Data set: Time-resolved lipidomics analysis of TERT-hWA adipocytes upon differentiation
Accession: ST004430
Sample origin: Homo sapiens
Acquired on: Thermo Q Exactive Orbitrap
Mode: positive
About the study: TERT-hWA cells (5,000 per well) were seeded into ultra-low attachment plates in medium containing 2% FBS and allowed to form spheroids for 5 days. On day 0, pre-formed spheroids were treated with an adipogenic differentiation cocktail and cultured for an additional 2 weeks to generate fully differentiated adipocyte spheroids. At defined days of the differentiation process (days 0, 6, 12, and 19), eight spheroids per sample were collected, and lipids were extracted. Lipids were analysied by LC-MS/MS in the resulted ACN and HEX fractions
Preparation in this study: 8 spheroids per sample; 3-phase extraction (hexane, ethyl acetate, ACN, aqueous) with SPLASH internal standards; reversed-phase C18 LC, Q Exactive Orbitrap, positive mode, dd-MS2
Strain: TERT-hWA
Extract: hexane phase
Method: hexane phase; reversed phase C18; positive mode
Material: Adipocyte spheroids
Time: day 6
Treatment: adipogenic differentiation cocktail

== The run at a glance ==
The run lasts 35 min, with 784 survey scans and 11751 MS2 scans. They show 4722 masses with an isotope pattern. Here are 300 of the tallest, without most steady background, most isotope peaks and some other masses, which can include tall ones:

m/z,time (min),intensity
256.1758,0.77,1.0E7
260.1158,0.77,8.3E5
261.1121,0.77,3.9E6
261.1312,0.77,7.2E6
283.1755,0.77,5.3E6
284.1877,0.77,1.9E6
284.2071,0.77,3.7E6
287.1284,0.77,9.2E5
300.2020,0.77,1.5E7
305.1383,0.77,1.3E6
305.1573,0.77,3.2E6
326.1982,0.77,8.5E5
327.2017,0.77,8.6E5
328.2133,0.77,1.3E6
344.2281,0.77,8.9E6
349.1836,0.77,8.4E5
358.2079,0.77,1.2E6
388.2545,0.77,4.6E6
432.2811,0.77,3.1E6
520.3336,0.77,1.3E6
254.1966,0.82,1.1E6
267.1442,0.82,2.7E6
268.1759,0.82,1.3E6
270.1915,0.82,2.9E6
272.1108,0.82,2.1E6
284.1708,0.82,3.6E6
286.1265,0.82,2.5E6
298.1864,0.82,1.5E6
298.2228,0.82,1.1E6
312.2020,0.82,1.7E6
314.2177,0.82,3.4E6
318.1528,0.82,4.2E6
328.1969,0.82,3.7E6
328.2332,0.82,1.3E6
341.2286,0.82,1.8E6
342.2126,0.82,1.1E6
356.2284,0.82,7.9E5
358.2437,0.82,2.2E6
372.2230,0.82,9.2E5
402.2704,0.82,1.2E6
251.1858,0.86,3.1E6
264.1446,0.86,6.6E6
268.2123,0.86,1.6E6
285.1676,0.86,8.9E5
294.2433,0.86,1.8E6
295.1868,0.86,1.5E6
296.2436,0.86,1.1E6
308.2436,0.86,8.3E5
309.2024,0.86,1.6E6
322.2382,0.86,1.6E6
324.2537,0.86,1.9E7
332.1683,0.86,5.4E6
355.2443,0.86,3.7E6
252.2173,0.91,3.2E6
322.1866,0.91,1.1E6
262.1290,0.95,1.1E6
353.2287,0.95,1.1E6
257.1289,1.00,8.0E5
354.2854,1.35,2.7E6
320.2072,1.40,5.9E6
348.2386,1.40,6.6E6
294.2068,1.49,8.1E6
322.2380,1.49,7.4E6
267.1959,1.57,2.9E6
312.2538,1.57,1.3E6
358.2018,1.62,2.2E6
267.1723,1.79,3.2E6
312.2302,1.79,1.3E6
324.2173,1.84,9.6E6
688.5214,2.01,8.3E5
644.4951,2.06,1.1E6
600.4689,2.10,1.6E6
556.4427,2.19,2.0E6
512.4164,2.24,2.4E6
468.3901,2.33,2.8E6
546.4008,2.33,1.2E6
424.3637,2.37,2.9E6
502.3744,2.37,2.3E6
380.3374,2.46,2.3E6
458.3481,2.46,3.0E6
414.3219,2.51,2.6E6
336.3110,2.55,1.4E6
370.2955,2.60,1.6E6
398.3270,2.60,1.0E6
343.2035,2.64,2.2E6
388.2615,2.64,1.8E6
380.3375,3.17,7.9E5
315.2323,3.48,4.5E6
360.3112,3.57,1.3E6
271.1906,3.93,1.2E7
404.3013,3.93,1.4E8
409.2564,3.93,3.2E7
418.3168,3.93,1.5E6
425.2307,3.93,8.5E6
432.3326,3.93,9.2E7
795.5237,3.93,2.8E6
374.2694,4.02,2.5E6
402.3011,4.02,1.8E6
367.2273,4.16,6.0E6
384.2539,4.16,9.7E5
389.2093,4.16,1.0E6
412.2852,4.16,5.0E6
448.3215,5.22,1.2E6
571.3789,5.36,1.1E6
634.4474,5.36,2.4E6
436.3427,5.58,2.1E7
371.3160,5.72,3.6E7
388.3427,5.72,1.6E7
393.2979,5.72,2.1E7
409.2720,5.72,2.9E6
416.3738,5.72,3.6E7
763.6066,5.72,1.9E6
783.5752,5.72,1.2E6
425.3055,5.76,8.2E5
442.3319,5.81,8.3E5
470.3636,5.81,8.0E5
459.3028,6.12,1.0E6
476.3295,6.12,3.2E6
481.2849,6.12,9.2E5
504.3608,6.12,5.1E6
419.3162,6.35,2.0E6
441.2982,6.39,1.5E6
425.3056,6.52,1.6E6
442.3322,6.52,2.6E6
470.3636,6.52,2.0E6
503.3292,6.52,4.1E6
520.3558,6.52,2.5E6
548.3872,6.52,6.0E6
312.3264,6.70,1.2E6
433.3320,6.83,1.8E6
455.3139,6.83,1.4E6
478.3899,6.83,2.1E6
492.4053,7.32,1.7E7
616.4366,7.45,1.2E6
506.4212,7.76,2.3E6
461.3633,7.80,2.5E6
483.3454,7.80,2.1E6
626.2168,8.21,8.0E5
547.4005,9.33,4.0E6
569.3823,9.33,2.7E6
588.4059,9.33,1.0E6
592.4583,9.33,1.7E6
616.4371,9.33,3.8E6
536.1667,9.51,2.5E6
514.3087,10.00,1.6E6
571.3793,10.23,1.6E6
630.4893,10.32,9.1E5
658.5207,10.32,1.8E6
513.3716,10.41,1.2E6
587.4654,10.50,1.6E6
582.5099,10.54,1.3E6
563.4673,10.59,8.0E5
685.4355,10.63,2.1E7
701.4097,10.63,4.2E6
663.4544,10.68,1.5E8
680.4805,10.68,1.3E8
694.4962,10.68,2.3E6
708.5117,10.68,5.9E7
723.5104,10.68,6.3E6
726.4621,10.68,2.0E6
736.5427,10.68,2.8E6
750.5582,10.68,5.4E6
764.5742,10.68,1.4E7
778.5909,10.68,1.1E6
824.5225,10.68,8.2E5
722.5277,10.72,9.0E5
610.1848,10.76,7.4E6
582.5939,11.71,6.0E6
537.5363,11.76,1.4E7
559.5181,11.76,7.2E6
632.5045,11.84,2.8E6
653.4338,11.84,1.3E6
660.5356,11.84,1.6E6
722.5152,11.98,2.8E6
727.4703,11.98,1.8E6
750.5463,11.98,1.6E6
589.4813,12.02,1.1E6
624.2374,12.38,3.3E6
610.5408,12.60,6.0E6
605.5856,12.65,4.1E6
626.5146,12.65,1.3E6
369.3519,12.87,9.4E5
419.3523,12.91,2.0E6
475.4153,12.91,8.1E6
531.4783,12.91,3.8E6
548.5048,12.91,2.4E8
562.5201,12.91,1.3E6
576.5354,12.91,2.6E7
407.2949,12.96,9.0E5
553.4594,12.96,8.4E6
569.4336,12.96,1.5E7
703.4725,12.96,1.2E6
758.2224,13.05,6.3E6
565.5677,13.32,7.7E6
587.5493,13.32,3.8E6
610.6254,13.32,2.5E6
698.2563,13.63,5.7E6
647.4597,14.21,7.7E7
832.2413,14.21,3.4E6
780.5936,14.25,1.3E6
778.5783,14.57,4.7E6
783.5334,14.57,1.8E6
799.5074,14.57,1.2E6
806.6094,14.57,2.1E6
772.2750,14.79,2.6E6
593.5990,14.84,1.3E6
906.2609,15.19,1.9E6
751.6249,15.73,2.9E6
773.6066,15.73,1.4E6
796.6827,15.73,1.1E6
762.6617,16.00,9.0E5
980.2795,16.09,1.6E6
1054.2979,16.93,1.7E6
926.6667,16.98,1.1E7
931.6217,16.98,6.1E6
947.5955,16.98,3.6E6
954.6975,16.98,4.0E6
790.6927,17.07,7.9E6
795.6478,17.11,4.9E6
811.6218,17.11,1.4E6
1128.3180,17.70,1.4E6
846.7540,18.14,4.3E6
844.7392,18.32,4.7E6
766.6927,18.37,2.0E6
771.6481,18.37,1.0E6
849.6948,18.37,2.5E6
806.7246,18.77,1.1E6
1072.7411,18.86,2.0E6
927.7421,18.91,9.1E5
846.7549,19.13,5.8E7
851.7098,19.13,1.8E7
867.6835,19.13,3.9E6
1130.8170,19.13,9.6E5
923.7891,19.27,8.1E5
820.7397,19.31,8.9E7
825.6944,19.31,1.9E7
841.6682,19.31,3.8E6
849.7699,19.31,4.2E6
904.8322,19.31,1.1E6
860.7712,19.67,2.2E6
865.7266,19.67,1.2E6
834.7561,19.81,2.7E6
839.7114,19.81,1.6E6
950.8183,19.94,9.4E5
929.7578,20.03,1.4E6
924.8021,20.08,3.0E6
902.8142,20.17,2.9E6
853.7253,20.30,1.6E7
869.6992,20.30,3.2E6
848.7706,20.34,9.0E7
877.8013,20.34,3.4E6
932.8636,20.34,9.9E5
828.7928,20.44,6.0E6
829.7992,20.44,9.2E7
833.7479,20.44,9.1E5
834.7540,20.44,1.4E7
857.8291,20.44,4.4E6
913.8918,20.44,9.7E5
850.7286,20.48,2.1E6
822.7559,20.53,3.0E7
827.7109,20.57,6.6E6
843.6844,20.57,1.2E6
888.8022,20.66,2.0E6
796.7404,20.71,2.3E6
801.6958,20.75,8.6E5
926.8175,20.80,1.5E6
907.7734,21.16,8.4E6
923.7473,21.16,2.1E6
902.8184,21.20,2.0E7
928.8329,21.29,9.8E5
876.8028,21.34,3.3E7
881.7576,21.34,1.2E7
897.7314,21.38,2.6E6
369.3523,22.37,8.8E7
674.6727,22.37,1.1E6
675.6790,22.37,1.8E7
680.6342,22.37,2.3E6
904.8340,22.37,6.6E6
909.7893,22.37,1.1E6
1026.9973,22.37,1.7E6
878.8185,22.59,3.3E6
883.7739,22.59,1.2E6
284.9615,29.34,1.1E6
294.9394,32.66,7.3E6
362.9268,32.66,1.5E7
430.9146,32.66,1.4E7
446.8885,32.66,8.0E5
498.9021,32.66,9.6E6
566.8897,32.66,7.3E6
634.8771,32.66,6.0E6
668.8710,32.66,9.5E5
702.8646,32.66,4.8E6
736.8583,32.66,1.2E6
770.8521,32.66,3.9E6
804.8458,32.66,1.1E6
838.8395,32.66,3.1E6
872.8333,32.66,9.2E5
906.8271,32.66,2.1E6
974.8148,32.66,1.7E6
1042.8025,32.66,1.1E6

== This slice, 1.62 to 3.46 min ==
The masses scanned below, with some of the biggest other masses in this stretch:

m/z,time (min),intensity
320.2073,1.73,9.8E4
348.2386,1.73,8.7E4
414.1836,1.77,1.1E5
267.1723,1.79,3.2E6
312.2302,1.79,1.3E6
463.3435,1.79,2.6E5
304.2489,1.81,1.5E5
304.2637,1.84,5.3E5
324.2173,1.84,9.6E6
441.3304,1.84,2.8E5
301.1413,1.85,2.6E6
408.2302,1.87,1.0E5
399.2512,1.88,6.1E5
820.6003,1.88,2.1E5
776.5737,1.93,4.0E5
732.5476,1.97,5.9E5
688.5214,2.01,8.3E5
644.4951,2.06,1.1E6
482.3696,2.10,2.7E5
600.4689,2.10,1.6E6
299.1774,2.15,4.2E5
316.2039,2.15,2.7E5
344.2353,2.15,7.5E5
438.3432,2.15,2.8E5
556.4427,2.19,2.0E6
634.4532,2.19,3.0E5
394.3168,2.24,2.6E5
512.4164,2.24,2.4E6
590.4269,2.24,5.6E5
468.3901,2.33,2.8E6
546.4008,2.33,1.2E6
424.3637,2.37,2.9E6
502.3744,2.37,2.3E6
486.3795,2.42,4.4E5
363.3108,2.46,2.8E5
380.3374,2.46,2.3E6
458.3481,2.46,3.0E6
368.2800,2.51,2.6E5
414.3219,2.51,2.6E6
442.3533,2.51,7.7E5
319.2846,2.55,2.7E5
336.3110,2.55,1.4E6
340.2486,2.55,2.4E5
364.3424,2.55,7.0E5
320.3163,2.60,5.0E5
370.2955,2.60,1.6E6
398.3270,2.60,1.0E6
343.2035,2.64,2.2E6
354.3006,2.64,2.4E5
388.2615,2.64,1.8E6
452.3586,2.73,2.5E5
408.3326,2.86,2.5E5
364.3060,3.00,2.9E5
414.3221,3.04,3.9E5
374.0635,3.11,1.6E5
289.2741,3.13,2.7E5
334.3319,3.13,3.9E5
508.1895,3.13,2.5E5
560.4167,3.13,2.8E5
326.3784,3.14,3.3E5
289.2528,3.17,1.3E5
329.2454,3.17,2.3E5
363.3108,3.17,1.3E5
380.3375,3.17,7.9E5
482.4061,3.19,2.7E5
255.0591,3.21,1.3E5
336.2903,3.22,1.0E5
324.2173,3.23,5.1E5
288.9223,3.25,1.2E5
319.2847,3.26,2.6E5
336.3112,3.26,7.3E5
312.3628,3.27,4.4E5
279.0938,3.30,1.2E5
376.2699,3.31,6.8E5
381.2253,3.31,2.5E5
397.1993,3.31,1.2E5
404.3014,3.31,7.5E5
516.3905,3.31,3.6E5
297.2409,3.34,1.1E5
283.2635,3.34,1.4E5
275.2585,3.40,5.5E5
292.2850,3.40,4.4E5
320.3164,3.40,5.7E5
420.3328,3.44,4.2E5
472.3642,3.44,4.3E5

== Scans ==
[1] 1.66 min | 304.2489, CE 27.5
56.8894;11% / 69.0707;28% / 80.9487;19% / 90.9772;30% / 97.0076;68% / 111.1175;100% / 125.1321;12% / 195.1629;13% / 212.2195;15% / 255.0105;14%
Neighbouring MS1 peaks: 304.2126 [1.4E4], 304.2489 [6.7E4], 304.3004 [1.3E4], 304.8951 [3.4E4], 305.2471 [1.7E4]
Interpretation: The ion is C16H34NO4+. A better scan would help confirm this.

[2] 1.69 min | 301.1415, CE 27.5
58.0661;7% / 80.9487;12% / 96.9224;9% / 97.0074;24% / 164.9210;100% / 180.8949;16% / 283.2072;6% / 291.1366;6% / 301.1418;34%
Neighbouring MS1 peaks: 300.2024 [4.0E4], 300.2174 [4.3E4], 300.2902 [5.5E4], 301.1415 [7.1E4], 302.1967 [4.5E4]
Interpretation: The ion is C16H22NaO4+. This ion alone may not settle the call. Much of the strong signal is not assigned to this ion. The spectrum may be mixed.

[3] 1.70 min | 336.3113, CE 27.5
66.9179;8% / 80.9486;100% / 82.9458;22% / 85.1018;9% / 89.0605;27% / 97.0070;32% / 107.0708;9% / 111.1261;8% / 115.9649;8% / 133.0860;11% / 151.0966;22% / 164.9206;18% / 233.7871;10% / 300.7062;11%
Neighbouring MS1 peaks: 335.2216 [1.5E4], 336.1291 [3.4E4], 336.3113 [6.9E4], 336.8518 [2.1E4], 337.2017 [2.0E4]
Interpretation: The ion is C18H42NO4+. Much of the strong signal is not assigned to this ion. The spectrum may be mixed.

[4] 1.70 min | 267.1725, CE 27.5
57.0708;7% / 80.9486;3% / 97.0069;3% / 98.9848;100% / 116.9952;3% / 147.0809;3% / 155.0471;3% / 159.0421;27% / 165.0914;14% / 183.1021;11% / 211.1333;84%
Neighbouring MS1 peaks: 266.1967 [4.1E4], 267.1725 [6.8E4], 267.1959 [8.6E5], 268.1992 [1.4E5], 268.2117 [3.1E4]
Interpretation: Tentative composition C12H28O4P+. This spectrum alone may not be enough to confirm it. Much of the strong signal is not assigned to this ion. The spectrum may be mixed.

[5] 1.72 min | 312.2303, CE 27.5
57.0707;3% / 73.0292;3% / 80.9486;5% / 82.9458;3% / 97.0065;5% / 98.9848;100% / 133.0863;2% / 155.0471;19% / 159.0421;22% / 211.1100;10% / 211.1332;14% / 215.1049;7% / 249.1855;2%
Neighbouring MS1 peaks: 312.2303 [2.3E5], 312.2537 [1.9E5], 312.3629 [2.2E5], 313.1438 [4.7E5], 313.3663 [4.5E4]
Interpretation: Tentative composition C14H35NO4P+. Likely class: Organic phosphoric acids and derivatives. The spectrum may be mixed.
Structure candidates for C14H31O4P [M+NH4]+, most likely first:
- dibutyl hexyl phosphate, CCCCCCOP(=O)(OCCCC)OCCCC: 0.11
- butyl ethyl octyl phosphate, CCCCCCCCOP(=O)(OCC)OCCCC: 0.04
- other: 0.85
Peak assignments:
- 98.9848: H4O4P+
- 155.0471: C4H12O4P+
- 211.1100: C8H20O4P+

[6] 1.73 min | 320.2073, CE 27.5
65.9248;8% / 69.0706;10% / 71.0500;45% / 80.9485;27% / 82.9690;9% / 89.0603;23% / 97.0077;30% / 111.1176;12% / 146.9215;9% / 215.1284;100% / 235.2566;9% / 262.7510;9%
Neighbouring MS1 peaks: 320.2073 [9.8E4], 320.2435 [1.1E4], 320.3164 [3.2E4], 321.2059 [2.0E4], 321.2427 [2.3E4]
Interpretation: Likely Tributyrin (C4:0), CCCC(=O)OCC(COC(=O)CCC)OC(=O)CCC (C15H26O6, [M+NH4]+).
Structure candidates for C15H26O6 [M+NH4]+, most likely first:
- Tributyrin (C4:0), CCCC(=O)OCC(COC(=O)CCC)OC(=O)CCC: 0.76
- 2,3-bis(2-methylpropanoyloxy)propyl 2-methylpropanoate, CC(C)C(=O)OCC(COC(=O)C(C)C)OC(=O)C(C)C: 0.04
- other: 0.20
Peak assignments:
- 69.0706: C5H9+
- 71.0500: C4H7O+ (*C(=O)CCC)
- 89.0603: C4H9O2+ (*OC(=O)CCC)
- 111.1176: C8H15+
- 215.1284: C11H19O4+

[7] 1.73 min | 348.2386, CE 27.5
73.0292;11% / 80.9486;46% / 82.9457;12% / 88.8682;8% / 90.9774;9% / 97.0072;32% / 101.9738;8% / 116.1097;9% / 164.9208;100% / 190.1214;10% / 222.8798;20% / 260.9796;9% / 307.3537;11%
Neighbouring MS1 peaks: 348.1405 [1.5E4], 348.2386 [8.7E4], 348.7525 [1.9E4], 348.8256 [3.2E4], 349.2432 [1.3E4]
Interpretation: Tentative composition C17H34NO6+. This spectrum alone may not be enough to confirm it. Much of the strong signal is not assigned to this ion.

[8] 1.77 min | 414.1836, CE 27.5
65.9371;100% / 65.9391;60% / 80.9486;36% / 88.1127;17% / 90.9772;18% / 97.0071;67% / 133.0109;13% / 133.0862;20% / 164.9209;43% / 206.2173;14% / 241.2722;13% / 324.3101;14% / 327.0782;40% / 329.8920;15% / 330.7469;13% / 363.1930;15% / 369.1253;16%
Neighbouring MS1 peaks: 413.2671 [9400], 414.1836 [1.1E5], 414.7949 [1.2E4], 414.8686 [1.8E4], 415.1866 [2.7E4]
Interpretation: By mass alone: 133.0862 C6H13O3+, 88.1127 C5H14N+. Formula: undetermined. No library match.

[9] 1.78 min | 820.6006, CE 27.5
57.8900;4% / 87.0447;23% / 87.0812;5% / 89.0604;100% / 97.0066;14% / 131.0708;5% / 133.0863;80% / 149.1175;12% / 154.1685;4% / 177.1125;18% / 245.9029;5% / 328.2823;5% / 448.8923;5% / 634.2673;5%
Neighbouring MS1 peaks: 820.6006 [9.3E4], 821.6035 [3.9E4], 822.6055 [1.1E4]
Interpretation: Tentative composition C40H86NO15+.
Structure candidates for C40H82O15 [M+NH4]+, most likely first:
- CCCCCCCCCCCCOCCOCCOCCOCCOCCOCCOCCOCCOCCOCCOCCOCCOCCOCCO: 0.50
- other: 0.50
Peak assignments:
- 87.0447: C4H7O2+
- 87.0812: C5H11O+
- 89.0604: C4H9O2+
- 131.0708: C6H11O3+
- 133.0863: C6H13O3+
- 149.1175: C7H17O3+
- 177.1125: C8H17O4+

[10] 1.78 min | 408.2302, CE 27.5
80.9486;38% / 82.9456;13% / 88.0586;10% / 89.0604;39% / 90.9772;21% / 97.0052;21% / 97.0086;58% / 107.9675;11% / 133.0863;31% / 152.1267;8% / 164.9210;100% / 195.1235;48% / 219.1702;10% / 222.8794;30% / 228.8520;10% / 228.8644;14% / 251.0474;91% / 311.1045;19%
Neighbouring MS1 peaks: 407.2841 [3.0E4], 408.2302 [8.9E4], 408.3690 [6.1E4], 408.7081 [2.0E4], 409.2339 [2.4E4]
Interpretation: By mass alone: 133.0863 C6H13O3+, 89.0604 C4H9O2+. Formula: undetermined. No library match. The spectrum may be mixed.

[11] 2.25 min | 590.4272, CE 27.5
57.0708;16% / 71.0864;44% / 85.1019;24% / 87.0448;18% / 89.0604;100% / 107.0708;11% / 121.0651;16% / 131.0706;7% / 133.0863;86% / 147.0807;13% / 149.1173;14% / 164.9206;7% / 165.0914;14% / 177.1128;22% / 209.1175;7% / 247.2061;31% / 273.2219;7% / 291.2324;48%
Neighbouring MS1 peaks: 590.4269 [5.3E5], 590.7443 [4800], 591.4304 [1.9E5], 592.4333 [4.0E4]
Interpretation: [M+NH4]+ of C31H56O9; a weak lead is CCCCCCCCCc1ccc(OCCOCCOCCOCCOCCOCCOCCOCCO)cc1 or something close to it.
Structure candidates for C31H56O9 [M+NH4]+, most likely first:
- CCCCCCCCCc1ccc(OCCOCCOCCOCCOCCOCCOCCOCCO)cc1: 0.42
- CCCCCCC(C)(C)c1ccc(OCCOCCOCCOCCOCCOCCOCCOCCO)cc1: 0.07
- CCC(C)CCC(CC)c1ccc(OCCOCCOCCOCCOCCOCCOCCOCCO)cc1: 0.03
- other: 0.48
Peak assignments:
- 57.0708: C4H9+
- 71.0864: C5H11+
- 85.1019: C6H13+
- 87.0448: C4H7O2+
- 107.0708: C4H11O3+
- 121.0651: C8H9O+
- 131.0706: C6H11O3+
- 147.0807: C10H11O+
- 149.1173: C7H17O3+
- 165.0914: C10H13O2+
- 209.1175: C12H17O3+
- 247.2061: C17H27O+
- 273.2219: C19H29O+
- 291.2324: C19H31O2+

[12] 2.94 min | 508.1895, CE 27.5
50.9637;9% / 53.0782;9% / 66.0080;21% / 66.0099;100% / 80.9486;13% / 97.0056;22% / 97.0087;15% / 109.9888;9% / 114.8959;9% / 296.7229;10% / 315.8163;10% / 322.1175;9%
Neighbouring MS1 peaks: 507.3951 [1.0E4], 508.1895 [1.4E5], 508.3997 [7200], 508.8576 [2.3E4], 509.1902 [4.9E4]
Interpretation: Formula: undetermined. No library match.

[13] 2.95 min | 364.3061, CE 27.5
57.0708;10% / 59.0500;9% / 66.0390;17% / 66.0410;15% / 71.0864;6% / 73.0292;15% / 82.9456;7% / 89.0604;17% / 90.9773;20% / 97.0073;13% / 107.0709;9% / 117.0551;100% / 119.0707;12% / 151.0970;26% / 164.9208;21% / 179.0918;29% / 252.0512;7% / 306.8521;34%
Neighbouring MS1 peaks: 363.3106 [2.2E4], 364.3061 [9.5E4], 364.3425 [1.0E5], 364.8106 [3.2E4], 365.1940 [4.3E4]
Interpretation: [M+NH4]+ of C19H38O5; a weak lead is methyl 2-[2-(2-dodecoxyethoxy)ethoxy]acetate, CCCCCCCCCCCCOCCOCCOCC(=O)OC or something close to it. The spectrum may be mixed.
Peak assignments:
- 57.0708: C4H9+
- 59.0500: C3H7O+
- 71.0864: C5H11+
- 73.0292: C3H5O2+
- 107.0709: C4H11O3+
- 117.0551: C5H9O3+
- 119.0707: C5H11O3+
- 151.0970: C6H15O4+
- 179.0918: C7H15O5+

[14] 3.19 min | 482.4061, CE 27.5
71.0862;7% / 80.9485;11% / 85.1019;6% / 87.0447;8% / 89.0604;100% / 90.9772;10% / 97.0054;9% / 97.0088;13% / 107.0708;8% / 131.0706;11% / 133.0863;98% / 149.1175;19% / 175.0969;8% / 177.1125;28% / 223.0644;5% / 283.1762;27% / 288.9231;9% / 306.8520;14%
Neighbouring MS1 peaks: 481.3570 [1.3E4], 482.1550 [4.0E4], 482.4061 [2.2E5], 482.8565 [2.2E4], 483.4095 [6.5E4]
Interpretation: C25H56NO7+; most likely C25H52O7 as [M+NH4]+. No structure assigned. Likely class: Organooxygen compounds.
Structure candidates for C25H52O7 [M+NH4]+, most likely first:
- CCCCCCCCCCCCCOCCOCCOCCOCCOCCOCCO: 0.27
- CCCCCCCCCCCC(C)OCCOCCOCCOCCOCCOCCO (in silico): 0.08
- other: 0.65
Peak assignments:
- 71.0862: C5H11+
- 85.1019: C6H13+
- 87.0447: C4H7O2+
- 107.0708: C4H11O3+
- 131.0706: C6H11O3+
- 149.1175: C7H17O3+
- 175.0969: C8H15O4+
- 283.1762: C12H27O7+

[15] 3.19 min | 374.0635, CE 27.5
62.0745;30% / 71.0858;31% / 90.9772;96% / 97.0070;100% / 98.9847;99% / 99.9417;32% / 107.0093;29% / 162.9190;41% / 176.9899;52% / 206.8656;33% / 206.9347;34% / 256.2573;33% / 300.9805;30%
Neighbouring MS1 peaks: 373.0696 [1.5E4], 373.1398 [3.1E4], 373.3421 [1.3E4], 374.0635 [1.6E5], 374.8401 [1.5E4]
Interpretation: Likely inorganic or metal-containing ion. A better scan would help confirm this.

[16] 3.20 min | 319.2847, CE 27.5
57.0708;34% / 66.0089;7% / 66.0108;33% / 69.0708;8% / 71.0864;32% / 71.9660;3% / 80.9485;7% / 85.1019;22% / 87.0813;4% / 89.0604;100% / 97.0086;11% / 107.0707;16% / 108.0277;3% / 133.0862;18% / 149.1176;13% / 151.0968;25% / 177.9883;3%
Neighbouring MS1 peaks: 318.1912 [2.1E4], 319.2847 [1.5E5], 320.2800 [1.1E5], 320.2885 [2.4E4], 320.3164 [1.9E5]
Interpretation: C18H39O4+; most likely C18H38O4 as [M+H]+. No structure assigned.
Peak assignments:
- 57.0708: C4H9+
- 69.0708: C5H9+
- 71.0864: C5H11+
- 85.1019: C6H13+
- 107.0707: C4H11O3+
- 149.1176: C7H17O3+
- 151.0968: C6H15O4+

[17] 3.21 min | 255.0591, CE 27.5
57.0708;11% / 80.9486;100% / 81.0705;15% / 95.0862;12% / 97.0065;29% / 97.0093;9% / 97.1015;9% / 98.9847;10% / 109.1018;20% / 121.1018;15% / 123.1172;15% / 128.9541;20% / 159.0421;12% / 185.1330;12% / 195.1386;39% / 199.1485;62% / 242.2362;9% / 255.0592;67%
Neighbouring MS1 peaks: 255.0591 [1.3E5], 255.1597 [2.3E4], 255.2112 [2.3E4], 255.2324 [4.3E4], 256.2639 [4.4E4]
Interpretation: Formula: undetermined. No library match.

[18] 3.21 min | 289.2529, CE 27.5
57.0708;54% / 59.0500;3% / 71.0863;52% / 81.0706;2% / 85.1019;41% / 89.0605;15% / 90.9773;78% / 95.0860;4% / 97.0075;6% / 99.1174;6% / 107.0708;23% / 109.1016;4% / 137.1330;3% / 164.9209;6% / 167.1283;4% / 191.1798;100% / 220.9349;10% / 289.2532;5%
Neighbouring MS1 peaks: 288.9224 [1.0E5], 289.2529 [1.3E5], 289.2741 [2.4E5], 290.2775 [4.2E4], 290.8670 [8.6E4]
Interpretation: Tentative composition C20H33O+. The spectrum may be mixed.
Peak assignments:
- 57.0708: C4H9+
- 71.0863: C5H11+
- 85.1019: C6H13+
- 99.1174: C7H15+
- 191.1798: C14H23+
- 289.2532: precursor

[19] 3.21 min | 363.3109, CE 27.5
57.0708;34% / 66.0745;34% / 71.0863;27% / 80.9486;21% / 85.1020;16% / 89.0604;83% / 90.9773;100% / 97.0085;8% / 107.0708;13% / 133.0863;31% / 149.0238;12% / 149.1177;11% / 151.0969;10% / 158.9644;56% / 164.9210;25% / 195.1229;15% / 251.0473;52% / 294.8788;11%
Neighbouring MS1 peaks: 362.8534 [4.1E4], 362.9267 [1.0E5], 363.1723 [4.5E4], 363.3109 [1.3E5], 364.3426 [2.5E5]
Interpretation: Tentative composition C20H43O5+. Much of the strong signal is not assigned to this ion. The spectrum may be mixed.

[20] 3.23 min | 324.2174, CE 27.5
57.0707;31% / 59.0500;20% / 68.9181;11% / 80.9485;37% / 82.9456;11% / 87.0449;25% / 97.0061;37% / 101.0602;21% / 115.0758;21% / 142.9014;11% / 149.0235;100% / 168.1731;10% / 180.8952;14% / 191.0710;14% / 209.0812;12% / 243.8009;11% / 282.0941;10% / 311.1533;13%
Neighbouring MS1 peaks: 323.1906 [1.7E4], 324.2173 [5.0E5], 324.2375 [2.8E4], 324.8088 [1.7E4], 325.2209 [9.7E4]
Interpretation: C18H30NO4+; most likely C18H26O4 as [M+NH4]+. No structure assigned. A better scan would help confirm this.
Peak assignments:
- 57.0707: C4H9+
- 59.0500: C3H7O+
- 87.0449: C4H7O2+
- 101.0602: C5H9O2+
- 115.0758: C6H11O2+
- 149.0235: C8H5O3+
- 209.0812: C11H13O4+

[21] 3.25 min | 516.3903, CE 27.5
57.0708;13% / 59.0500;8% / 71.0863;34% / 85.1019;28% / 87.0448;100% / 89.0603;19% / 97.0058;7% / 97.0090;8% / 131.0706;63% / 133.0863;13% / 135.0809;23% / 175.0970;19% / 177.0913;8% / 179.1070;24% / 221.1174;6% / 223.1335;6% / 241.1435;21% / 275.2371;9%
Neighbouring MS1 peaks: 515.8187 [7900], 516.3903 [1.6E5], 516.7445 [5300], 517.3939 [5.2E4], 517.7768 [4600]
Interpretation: Tentative composition C28H54NO7+.
Peak assignments:
- 57.0708: C4H9+
- 59.0500: C3H7O+
- 71.0863: C5H11+
- 85.1019: C6H13+
- 87.0448: C4H7O2+
- 131.0706: C6H11O3+
- 135.0809: C9H11O+
- 175.0970: C8H15O4+
- 177.0913: C11H13O2+
- 179.1070: C11H15O2+
- 221.1174: C13H17O3+
- 223.1335: C13H19O3+
- 241.1435: C13H21O4+

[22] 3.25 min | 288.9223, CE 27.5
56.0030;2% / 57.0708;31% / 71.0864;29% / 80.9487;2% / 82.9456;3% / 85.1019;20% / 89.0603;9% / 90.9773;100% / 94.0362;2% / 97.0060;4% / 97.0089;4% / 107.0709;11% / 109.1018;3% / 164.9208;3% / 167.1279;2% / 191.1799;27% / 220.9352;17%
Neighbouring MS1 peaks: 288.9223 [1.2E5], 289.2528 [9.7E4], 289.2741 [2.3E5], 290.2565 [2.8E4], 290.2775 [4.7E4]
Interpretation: Likely inorganic or metal-containing ion. A better scan would help confirm this. The spectrum may be mixed.

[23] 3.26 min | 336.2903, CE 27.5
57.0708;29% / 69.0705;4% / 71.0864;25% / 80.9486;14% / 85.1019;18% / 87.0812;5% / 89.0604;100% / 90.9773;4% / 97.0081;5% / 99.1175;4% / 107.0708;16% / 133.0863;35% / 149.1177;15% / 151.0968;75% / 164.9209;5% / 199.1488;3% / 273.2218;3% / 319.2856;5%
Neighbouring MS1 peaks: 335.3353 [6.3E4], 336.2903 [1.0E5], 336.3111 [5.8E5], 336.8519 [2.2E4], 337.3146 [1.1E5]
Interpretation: C21H38NO2+; most likely C21H34O2 as [M+NH4]+. No structure assigned. The spectrum may be mixed.
Peak assignments:
- 57.0708: C4H9+
- 71.0864: C5H11+
- 85.1019: C6H13+
- 87.0812: C5H11O+

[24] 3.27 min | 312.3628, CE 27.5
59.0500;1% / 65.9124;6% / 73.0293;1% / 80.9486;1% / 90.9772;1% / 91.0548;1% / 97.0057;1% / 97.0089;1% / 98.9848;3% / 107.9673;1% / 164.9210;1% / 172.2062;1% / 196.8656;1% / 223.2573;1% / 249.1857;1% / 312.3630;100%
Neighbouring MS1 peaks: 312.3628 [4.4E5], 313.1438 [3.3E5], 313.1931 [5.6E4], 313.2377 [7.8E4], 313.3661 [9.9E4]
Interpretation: By mass alone: 172.2062 C11H26N+, 91.0548 C7H7+. Formula: undetermined. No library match.

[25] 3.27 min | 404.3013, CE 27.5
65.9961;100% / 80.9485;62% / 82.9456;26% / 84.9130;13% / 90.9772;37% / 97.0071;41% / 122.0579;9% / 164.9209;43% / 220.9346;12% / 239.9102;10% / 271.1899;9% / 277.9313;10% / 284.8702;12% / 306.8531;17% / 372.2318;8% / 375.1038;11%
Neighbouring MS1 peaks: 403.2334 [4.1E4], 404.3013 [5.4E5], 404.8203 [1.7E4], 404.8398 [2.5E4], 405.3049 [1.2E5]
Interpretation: Tentative composition C21H42NO6+. This ion alone may not settle the call. Much of the strong signal is not assigned to this ion.

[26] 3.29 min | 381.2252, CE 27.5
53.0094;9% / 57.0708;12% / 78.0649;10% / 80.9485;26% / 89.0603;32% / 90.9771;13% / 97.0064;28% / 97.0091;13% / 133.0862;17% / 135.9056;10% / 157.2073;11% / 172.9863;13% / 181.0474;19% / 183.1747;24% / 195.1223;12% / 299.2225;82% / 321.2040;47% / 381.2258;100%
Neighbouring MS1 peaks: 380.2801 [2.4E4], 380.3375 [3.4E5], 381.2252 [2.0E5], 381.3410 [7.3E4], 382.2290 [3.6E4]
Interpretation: Tentative composition C19H34NaO6+.
Peak assignments:
- 57.0708: C4H9+
- 89.0603: C4H9O2+
- 133.0862: C6H13O3+
- 181.0474: C7H10NaO4+
- 183.1747: C12H23O+
- 299.2225: C17H31O4+
- 321.2040: C17H30NaO4+
- 381.2258: precursor

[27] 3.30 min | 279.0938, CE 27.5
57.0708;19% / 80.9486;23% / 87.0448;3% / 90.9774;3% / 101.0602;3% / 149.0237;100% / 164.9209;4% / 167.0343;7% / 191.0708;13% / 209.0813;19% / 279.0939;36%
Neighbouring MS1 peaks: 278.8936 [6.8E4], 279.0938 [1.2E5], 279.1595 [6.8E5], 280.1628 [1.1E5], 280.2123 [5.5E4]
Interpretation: Tentative composition C18H16OP+. This spectrum alone may not be enough to confirm it. Much of the strong signal is not assigned to this ion. The spectrum may be mixed.

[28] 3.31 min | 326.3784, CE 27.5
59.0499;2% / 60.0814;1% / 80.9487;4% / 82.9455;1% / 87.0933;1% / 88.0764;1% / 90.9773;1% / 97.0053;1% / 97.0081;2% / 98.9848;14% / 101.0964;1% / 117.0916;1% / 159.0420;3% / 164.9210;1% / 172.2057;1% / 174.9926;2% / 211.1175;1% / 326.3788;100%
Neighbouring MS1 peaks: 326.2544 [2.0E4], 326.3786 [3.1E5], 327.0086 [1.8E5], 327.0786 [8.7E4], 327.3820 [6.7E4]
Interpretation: By mass alone: 117.0916 C6H13O2+, 101.0964 C6H13O+, 88.0764 C4H10NO+. Formula: undetermined. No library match.

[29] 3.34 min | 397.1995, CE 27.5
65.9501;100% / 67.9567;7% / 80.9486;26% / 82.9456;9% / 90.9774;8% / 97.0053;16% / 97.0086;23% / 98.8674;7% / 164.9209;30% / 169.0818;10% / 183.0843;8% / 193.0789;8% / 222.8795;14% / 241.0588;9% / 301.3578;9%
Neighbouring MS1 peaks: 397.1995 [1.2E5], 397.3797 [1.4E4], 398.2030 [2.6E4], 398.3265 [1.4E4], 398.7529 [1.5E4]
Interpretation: Appears at about the same time as scan 26, and together they fit one molecule, C19H34O6, as [M+Na]+ there and [M+K]+ here. So this ion is probably C19H34KO6+.

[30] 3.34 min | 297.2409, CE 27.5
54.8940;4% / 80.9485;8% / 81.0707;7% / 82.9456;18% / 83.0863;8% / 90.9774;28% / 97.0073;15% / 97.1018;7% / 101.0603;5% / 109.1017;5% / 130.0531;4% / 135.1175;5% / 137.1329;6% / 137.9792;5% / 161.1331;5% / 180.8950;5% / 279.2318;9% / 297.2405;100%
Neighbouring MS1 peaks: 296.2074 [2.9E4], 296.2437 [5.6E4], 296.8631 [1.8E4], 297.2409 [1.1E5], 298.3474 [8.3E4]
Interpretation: The ion is C16H34NaO3+. This ion alone may not settle the call.

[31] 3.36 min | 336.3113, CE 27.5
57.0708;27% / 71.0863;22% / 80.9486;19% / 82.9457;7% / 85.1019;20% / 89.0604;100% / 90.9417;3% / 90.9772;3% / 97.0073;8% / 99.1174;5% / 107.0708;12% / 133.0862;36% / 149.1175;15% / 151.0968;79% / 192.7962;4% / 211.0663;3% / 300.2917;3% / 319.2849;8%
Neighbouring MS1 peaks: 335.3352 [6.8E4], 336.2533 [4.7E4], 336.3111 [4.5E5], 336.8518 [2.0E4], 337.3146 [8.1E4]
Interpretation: Appears at about the same time as scan 16, and together they fit one molecule, C18H38O4, as [M+H]+ there and [M+NH4]+ here. [M+NH4]+ of C18H38O4: Triethylene Glycol Monododecyl Ether, CCCCCCCCCCCCOCCOCCOCCO, or an isomer much like it.
Structure candidates for C18H38O4 [M+NH4]+, most likely first:
- Triethylene Glycol Monododecyl Ether, CCCCCCCCCCCCOCCOCCOCCO: 0.35
- 2-[2-[2-(10-methylundecoxy)ethoxy]ethoxy]ethanol, CC(C)CCCCCCCCCOCCOCCOCCO: 0.06
- 2-[2-[2-(3-methylundecoxy)ethoxy]ethoxy]ethanol, CCCCCCCCC(C)CCOCCOCCOCCO: 0.05
- 2-[2-[2-(9-methylundecoxy)ethoxy]ethoxy]ethanol, CCC(C)CCCCCCCCOCCOCCOCCO: 0.04
- 2-[2-[2-(5-methylundecoxy)ethoxy]ethoxy]ethanol, CCCCCCC(C)CCCCOCCOCCOCCO: 0.03
- other: 0.47
Peak assignments:
- 57.0708: C4H9+
- 71.0863: C5H11+
- 85.1019: C6H13+
- 99.1174: C7H15+
- 107.0708: C4H11O3+
- 149.1175: C7H17O3+
- 151.0968: C6H15O4+
- 319.2849: C18H39O4+

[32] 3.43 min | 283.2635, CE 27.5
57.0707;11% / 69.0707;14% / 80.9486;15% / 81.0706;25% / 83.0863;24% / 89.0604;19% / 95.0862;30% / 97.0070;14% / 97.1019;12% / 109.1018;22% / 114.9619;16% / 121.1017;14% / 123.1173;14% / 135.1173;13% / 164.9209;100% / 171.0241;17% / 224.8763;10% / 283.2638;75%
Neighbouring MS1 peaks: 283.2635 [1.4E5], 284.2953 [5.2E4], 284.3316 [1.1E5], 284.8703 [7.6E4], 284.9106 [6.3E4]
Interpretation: C18H35O2+; most likely C18H34O2 as [M+H]+. No structure assigned.
Peak assignments:
- 57.0707: C4H9+
- 69.0707: C5H9+
- 81.0706: C6H9+
- 83.0863: C6H11+
- 95.0862: C7H11+
- 97.1019: C7H13+
- 109.1018: C8H13+
- 121.1017: C9H13+
- 123.1173: C9H15+
- 135.1173: C10H15+
- 283.2638: precursor

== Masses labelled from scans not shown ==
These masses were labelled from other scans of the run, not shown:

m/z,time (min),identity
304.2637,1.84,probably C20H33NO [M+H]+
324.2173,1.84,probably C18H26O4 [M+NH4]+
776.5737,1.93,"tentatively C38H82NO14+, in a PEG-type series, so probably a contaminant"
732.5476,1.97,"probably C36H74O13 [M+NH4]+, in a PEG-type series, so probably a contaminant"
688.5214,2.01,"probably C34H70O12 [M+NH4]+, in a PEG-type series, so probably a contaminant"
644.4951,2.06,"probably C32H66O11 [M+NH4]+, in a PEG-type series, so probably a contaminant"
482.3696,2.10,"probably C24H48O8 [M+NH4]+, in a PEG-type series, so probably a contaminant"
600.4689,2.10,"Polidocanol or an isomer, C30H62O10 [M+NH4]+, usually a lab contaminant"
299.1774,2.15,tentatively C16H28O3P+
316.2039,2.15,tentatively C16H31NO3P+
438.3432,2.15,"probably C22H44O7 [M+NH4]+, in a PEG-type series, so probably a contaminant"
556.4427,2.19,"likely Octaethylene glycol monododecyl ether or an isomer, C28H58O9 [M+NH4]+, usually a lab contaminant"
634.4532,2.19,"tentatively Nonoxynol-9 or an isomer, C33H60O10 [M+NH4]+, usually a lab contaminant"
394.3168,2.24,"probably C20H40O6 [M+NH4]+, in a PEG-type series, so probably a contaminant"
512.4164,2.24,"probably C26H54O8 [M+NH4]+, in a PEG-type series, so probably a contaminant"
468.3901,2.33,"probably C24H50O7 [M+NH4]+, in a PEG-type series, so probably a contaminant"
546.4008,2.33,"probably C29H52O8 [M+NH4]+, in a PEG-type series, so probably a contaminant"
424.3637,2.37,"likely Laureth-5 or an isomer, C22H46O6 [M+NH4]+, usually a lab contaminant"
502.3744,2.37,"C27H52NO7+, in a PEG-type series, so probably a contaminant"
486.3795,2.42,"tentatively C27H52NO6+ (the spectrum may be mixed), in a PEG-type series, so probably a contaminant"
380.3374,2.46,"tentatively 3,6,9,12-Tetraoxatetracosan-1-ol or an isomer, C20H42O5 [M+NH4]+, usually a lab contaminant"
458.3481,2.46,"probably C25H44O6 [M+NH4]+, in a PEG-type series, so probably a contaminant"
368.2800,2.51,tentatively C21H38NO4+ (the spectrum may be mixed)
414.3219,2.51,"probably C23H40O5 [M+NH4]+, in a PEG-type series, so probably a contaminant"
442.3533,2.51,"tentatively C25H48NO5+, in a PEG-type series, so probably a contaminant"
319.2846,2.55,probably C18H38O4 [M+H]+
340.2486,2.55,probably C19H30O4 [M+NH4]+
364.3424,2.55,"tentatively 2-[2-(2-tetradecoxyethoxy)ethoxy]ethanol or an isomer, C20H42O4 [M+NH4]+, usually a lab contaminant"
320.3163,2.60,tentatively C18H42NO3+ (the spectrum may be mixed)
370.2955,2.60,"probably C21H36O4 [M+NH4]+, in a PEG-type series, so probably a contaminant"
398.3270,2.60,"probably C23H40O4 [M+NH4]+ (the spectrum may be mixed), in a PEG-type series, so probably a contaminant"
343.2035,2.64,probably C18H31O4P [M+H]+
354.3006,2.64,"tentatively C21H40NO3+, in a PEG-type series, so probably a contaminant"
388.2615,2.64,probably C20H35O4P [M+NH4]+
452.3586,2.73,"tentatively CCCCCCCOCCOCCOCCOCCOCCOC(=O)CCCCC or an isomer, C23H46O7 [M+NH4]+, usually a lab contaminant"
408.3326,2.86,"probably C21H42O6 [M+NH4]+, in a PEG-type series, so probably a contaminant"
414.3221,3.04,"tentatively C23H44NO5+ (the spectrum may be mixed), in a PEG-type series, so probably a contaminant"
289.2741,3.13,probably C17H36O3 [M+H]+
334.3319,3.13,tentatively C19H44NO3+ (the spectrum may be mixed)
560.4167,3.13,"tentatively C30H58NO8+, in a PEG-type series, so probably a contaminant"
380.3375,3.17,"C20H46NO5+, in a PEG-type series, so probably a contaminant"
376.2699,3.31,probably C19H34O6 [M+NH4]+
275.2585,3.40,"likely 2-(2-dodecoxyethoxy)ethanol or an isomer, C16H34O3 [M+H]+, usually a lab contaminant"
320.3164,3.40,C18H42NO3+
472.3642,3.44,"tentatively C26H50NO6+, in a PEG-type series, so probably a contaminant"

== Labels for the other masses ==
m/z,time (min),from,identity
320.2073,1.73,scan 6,"likely Tributyrin (C4:0), C15H26O6 [M+NH4]+"
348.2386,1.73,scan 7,tentatively C17H34NO6+ (the spectrum may be mixed)
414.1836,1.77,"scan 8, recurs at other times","not assigned (perhaps background, or a peak's tail)"
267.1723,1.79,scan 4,tentatively C12H28O4P+ (the spectrum may be mixed)
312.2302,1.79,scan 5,tentatively C14H35NO4P+ (the spectrum may be mixed)
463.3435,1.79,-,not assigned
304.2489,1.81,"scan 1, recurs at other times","probably C16H34NO4+ (perhaps background, or a peak's tail)"
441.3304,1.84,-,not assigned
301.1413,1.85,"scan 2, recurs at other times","probably C16H22NaO4+ (the spectrum may be mixed) (perhaps background, or a peak's tail)"
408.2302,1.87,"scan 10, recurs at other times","not assigned (perhaps background, or a peak's tail)"
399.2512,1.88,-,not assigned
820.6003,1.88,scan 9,"tentatively C40H86NO15+, in a PEG-type series, so probably a contaminant"
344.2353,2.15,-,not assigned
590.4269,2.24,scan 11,"tentatively CCCCCCCCCc1ccc(OCCOCCOCCOCCOCCOCCOCCOCCO)cc1 or an isomer, C31H56O9 [M+NH4]+, usually a lab contaminant"
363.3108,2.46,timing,"probably [M+H]+ of the molecule that gives 380.3374 (tentatively 3,6,9,12-Tetraoxatetracosan-1-ol or an isomer), usually a lab contaminant"
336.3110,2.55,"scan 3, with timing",probably [M+NH4]+ of the molecule that gives 319.2846 (C18H38O4)
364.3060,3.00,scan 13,"tentatively methyl 2-[2-(2-dodecoxyethoxy)ethoxy]acetate or an isomer, C19H38O5 [M+NH4]+ (the spectrum may be mixed), usually a lab contaminant"
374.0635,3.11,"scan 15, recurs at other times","probably an inorganic or metal-containing ion (perhaps background, or a peak's tail)"
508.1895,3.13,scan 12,not assigned
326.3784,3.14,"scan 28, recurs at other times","not assigned (perhaps background, or a peak's tail)"
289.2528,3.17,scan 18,tentatively C20H33O+ (the spectrum may be mixed)
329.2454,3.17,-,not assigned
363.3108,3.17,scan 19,tentatively C20H43O5+ (the spectrum may be mixed)
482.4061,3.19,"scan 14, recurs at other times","probably C25H52O7 [M+NH4]+ (perhaps background, or a peak's tail)"
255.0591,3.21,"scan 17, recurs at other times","not assigned (perhaps background, or a peak's tail)"
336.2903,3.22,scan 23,probably C21H34O2 [M+NH4]+ (the spectrum may be mixed)
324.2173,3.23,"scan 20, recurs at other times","probably C18H26O4 [M+NH4]+ (perhaps background, or a peak's tail)"
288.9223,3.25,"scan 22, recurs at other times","probably an inorganic or metal-containing ion (perhaps background, or a peak's tail)"
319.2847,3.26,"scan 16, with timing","probably [M+H]+ of the molecule that gives 336.3112 (Triethylene Glycol Monododecyl Ether or an isomer), usually a lab contaminant"
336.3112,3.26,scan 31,"Triethylene Glycol Monododecyl Ether or an isomer, C18H38O4 [M+NH4]+, usually a lab contaminant"
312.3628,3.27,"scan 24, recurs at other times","not assigned (perhaps background, or a peak's tail)"
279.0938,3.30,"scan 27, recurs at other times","tentatively C18H16OP+ (the spectrum may be mixed) (perhaps background, or a peak's tail)"
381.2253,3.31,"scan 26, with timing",probably [M+Na]+ of the molecule that gives 376.2699 (C19H34O6)
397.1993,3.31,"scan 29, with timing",probably [M+K]+ of the molecule that gives 376.2699 (C19H34O6)
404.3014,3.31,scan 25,tentatively C21H42NO6+ (the spectrum may be mixed)
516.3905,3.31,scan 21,"tentatively C28H54NO7+, in a PEG-type series, so probably a contaminant"
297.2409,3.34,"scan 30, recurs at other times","probably C16H34NaO3+ (perhaps background, or a peak's tail)"
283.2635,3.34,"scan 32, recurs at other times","probably C18H34O2 [M+H]+ (perhaps background, or a peak's tail)"
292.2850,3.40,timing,"probably [M+NH4]+ of the molecule that gives 275.2585 (likely 2-(2-dodecoxyethoxy)ethanol or an isomer), usually a lab contaminant"
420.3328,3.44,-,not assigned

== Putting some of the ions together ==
- At 2.46 min, 2 masses probably come from one molecule, tentatively 3,6,9,12-Tetraoxatetracosan-1-ol or an isomer (C20H42O5), usually a lab contaminant: 380.3374 [M+NH4]+ and 363.3108 [M+H]+.
- At 2.55 min, 2 masses probably come from one molecule, C18H38O4: 319.2846 [M+H]+ and 336.3110 [M+NH4]+.
- At 3.26 min, 2 masses probably come from one molecule, Triethylene Glycol Monododecyl Ether or an isomer (C18H38O4), usually a lab contaminant: 336.3112 [M+NH4]+ and 319.2847 [M+H]+.
- At 3.31 min, 3 masses probably come from one molecule, C19H34O6: 376.2699 [M+NH4]+, 381.2253 [M+Na]+ and 397.1993 [M+K]+.
- At 3.40 min, 2 masses probably come from one molecule, likely 2-(2-dodecoxyethoxy)ethanol or an isomer (C16H34O3), usually a lab contaminant: 275.2585 [M+H]+ and 292.2850 [M+NH4]+.